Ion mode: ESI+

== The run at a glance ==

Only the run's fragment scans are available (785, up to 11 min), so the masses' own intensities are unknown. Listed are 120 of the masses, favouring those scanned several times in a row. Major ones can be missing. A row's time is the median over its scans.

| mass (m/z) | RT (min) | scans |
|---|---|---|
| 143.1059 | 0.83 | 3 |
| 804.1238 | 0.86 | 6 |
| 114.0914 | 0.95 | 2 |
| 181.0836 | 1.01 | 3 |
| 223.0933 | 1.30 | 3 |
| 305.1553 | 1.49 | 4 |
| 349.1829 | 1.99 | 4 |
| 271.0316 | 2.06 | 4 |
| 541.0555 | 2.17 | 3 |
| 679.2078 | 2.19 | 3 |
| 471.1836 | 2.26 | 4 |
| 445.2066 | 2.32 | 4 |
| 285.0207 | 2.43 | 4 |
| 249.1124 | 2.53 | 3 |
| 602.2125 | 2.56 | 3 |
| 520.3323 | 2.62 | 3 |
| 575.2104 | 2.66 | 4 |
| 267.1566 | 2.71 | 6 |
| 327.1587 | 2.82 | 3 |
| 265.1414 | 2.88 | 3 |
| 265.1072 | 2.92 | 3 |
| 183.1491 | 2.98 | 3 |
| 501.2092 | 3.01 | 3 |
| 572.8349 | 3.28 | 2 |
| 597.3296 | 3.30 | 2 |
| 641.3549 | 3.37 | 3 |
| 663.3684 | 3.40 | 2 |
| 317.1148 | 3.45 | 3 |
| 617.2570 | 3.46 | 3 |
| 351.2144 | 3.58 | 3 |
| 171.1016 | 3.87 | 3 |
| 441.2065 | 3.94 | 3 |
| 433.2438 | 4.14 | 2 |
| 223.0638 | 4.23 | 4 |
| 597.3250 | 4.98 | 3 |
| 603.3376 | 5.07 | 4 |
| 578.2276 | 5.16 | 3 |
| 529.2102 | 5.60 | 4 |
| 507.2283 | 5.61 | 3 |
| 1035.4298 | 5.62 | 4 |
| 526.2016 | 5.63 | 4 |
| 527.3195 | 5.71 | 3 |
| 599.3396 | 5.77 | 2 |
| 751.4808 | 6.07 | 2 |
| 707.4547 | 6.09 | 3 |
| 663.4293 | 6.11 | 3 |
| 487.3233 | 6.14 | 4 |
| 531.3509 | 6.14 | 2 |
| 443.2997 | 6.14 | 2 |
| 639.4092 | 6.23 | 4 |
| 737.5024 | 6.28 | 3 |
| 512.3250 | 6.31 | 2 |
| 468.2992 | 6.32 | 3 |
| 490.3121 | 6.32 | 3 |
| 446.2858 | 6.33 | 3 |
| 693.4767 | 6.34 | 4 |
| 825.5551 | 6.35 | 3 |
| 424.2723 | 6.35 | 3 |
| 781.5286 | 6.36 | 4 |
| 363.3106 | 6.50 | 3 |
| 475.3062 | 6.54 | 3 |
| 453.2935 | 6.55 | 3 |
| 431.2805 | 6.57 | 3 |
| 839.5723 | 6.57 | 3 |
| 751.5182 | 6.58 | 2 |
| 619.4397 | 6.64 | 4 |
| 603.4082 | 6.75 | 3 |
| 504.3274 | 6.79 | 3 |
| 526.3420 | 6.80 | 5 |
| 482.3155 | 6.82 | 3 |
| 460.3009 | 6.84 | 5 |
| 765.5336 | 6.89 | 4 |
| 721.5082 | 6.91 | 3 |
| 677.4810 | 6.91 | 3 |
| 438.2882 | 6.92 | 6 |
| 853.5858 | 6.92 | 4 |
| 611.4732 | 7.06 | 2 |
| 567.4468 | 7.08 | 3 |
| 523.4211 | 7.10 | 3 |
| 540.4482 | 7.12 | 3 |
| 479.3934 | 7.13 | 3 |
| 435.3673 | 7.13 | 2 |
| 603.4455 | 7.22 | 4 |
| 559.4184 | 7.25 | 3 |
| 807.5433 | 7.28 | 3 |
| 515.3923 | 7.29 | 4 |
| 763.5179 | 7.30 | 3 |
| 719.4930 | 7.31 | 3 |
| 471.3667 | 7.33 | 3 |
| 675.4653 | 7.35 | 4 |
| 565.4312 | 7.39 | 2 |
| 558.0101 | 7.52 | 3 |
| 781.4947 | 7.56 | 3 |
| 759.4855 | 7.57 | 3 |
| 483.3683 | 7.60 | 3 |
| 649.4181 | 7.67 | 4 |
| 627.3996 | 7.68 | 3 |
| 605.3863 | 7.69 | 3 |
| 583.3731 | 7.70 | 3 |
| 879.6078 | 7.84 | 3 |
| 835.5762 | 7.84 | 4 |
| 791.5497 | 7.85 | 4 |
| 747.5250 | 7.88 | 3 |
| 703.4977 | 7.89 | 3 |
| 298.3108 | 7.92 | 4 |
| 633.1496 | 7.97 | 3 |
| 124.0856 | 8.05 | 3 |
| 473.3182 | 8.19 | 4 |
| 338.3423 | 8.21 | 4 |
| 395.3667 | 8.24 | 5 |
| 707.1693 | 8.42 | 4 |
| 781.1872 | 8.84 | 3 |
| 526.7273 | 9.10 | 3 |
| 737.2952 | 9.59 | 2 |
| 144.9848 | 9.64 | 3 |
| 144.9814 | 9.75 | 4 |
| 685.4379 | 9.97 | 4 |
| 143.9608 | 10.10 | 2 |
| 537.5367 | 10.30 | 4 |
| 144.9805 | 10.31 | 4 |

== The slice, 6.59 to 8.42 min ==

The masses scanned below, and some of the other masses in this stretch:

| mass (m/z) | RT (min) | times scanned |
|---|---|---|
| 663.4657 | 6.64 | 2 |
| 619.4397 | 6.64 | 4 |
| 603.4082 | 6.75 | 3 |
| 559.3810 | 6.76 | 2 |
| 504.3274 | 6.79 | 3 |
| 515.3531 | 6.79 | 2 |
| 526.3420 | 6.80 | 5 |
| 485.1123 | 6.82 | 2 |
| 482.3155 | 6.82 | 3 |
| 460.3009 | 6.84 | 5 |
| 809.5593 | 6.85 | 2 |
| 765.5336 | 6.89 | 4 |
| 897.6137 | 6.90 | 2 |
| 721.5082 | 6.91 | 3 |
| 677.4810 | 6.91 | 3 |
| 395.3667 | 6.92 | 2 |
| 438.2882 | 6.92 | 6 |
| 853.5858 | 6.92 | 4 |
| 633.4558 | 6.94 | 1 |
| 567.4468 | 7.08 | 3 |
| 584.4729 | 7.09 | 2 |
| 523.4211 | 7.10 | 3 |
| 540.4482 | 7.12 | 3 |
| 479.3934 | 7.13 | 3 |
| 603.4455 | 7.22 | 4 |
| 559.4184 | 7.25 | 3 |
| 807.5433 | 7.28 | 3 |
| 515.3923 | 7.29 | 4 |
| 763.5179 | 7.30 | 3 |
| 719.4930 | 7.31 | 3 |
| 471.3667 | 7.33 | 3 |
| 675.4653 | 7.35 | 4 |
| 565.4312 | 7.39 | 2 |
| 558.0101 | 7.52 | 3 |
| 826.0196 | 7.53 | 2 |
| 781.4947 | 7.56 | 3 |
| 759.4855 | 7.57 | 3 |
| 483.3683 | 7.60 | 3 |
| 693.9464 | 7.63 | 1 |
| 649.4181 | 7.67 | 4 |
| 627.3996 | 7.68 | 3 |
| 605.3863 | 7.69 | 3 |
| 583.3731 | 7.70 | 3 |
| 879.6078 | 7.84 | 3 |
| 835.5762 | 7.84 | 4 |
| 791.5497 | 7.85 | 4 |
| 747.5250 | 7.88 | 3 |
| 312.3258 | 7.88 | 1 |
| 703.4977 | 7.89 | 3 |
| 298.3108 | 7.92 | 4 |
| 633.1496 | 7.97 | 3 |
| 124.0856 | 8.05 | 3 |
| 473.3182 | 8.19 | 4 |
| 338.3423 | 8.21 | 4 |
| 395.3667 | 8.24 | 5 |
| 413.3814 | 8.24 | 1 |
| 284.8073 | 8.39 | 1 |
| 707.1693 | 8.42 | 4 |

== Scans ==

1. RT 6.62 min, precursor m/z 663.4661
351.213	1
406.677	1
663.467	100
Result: Best ion formula, uncertain: C33H68NaO11+. This ion alone may not settle the call.

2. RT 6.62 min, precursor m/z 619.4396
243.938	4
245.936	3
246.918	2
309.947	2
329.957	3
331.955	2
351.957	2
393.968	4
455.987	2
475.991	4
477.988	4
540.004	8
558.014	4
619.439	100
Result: Ion formula C31H64NaO10+; adduct and structure open. This ion alone may not settle the call.

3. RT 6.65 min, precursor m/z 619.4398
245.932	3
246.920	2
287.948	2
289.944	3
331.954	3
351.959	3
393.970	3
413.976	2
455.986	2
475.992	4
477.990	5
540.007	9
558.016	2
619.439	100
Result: Ion formula C31H64NaO10+; adduct and structure open. This ion alone may not settle the call.

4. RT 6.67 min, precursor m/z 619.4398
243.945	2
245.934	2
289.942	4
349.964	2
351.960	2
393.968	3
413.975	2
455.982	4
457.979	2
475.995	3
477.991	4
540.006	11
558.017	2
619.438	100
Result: Ion formula C31H64NaO10+; adduct and structure open. This ion alone may not settle the call.

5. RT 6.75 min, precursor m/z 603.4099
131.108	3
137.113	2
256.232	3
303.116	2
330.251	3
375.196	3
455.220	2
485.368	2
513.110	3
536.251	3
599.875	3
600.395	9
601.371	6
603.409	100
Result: Best ion formula, uncertain: C30H60NaO10+. This ion alone may not settle the call.

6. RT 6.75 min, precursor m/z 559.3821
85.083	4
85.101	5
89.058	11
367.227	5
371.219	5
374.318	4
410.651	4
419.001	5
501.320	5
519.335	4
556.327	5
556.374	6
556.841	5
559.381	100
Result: Best ion formula, uncertain: C28H56NaO9+. A better scan would help confirm this.

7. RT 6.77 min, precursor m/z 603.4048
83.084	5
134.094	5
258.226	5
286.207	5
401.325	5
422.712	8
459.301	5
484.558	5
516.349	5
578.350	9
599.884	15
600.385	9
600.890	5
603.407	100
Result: Best ion formula, uncertain: C30H60NaO10+. This ion alone may not settle the call.

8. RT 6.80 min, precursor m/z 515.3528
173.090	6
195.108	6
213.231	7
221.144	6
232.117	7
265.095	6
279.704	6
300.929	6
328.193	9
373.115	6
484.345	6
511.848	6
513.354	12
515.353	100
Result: Best ion formula, uncertain: C26H52NaO8+. A better scan would help confirm this.

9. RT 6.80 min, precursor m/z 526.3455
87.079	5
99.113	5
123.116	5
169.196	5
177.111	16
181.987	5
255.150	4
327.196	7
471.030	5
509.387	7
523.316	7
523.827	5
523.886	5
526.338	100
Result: Low-mass fragments fit 123.116 C9H15+. No confident formula. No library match.

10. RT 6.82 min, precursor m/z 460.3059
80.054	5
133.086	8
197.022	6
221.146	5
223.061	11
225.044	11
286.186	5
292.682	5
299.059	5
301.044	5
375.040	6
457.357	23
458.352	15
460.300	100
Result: Low-mass fragments fit 133.086 C6H13O3+. Commonly read as 133.086 (polyethylene glycol unit), though other structures fit. No confident formula. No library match.

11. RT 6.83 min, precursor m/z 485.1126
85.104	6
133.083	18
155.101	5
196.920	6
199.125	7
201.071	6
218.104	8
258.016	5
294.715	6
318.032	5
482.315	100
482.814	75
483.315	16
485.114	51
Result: Best ion formula, uncertain: C23H21F3N2NaO3S+. This ion alone may not settle the call. Much of the strong signal is not assigned to this ion.

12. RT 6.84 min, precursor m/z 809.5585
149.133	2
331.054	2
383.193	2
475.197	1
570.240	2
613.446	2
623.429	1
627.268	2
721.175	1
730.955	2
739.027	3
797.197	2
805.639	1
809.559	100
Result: Best ion formula, uncertain: C43H83KN2O7P+. This ion alone may not settle the call.

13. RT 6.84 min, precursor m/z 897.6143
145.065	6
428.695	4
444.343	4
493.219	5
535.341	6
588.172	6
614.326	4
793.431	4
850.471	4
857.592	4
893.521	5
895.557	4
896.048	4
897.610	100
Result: Best ion formula, uncertain: C44H90NaO16+. This ion alone may not settle the call.

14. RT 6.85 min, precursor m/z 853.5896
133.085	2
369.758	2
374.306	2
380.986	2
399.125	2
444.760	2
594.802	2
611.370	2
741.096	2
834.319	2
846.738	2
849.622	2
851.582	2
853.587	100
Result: Best ion formula, uncertain: C42H86NaO15+. This ion alone may not settle the call.

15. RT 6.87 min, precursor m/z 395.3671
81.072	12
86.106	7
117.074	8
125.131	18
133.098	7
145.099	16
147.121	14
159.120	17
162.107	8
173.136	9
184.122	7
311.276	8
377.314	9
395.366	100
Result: Ion formula C29H47+; adduct and structure open. A better scan would help confirm this.

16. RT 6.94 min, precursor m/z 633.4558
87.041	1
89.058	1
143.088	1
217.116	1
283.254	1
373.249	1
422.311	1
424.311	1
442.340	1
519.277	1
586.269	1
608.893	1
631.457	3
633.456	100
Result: Best ion formula, uncertain: C32H66NaO10+. This ion alone may not settle the call.

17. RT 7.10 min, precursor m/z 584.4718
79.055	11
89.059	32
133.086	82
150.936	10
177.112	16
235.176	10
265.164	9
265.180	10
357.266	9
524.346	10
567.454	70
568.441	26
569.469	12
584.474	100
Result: Best ion formula, uncertain: C30H66NO9+.
Peaks: 584.474 C30H66NO9+ (precursor) | 568.441 C29H62NO9+ (loss of CH4) | 265.180 C16H25O3+ | 265.164 C12H25O6+ | 177.112 C8H17O4+ | 133.086 C6H13O3+ | 89.059 C4H9O2+ | 79.055 C6H7+

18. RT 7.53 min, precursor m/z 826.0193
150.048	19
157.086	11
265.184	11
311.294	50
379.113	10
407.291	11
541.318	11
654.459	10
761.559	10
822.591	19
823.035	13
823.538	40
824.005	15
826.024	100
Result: Low-mass fragments fit 157.086 C8H13O3+. No confident formula. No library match.

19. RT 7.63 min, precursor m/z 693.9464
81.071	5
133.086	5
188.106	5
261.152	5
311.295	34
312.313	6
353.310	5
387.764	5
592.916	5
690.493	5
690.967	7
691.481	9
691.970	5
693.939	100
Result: Low-mass fragments fit 133.086 C6H13O3+. Commonly read as 133.086 (polyethylene glycol unit), though other structures fit. No confident formula. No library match.

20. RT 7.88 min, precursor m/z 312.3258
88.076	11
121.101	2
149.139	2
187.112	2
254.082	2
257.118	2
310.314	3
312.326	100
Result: Best ion formula, uncertain: C20H42NO+.
Possible structures for C20H41NO [M+H]+ (probability): 4-hexadecylmorpholine, CCCCCCCCCCCCCCCCN1CCOCC1: 0.11 | not listed: 0.89
Peaks: 312.326 C20H42NO+ (precursor) | 121.101 C9H13+ | 88.076 C4H10NO+

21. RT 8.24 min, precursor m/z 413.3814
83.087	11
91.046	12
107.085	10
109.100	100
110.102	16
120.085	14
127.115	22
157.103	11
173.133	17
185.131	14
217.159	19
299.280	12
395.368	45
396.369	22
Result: Low-mass fragments fit 107.085 C8H11+. No confident formula. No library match.

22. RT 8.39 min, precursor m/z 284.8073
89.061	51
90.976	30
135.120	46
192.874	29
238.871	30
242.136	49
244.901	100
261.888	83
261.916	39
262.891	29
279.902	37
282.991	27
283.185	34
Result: Likely inorganic or metal-containing ion.

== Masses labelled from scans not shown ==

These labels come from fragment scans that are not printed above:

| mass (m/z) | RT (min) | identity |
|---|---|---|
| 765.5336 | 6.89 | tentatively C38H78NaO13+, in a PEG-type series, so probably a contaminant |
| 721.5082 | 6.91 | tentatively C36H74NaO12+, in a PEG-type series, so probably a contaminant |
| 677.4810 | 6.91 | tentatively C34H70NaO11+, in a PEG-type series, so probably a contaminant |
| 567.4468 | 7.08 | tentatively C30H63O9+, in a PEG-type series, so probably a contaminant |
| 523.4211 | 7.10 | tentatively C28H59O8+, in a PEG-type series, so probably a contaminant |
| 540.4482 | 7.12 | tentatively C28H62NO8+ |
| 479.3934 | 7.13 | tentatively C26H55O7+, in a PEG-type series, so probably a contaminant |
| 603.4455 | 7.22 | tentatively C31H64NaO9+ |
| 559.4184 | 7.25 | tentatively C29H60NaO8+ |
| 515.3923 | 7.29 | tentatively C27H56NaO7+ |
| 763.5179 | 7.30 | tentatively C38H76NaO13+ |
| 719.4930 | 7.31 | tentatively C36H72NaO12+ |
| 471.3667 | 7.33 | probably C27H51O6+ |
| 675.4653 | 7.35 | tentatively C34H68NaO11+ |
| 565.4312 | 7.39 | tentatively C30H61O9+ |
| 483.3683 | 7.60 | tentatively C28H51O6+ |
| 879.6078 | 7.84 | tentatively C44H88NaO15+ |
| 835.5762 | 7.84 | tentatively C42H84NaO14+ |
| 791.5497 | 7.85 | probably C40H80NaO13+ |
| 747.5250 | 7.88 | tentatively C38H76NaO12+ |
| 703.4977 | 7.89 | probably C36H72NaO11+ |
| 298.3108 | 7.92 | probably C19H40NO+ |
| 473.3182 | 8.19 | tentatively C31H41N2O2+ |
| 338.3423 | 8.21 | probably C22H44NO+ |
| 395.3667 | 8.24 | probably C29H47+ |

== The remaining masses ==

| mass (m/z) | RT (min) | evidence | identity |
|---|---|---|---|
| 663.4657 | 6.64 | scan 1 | tentatively C33H68NaO11+ |
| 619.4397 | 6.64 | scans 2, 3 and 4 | probably C31H64NaO10+ |
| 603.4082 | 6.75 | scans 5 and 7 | tentatively C30H60NaO10+ |
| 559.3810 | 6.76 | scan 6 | tentatively C28H56NaO9+ |
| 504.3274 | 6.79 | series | probably a PEG-type polymer or detergent, in a series with steps of C2H4O |
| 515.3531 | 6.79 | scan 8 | tentatively C26H52NaO8+ |
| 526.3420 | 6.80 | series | probably a PEG-type polymer or detergent, in a series with steps of C2H4O |
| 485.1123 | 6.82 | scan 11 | tentatively C23H21F3N2NaO3S+ (the spectrum may be mixed) |
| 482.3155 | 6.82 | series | probably a PEG-type polymer or detergent, in a series with steps of C2H4O |
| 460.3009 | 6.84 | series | probably a PEG-type polymer or detergent, in a series with steps of C2H4O |
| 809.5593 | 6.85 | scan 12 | tentatively C43H83KN2O7P+ |
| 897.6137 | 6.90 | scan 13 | tentatively C44H90NaO16+, in a PEG-type series, so probably a contaminant |
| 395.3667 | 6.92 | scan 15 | probably C29H47+ |
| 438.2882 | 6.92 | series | probably a PEG-type polymer or detergent, in a series with steps of C2H4O |
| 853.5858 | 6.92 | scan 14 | tentatively C42H86NaO15+, in a PEG-type series, so probably a contaminant |
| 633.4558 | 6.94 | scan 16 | tentatively C32H66NaO10+, in a PEG-type series, so probably a contaminant |
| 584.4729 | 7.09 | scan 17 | tentatively C30H66NO9+ |
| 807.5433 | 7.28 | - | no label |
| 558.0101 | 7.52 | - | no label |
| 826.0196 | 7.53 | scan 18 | no label |
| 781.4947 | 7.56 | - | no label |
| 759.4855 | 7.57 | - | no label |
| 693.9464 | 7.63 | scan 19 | no label |
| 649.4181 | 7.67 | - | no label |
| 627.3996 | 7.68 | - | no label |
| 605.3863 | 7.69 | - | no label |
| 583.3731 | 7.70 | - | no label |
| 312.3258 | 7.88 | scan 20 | tentatively C20H42NO+ |
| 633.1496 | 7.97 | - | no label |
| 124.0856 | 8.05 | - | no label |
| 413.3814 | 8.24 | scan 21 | no label |
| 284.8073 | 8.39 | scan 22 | probably an inorganic or metal-containing ion |
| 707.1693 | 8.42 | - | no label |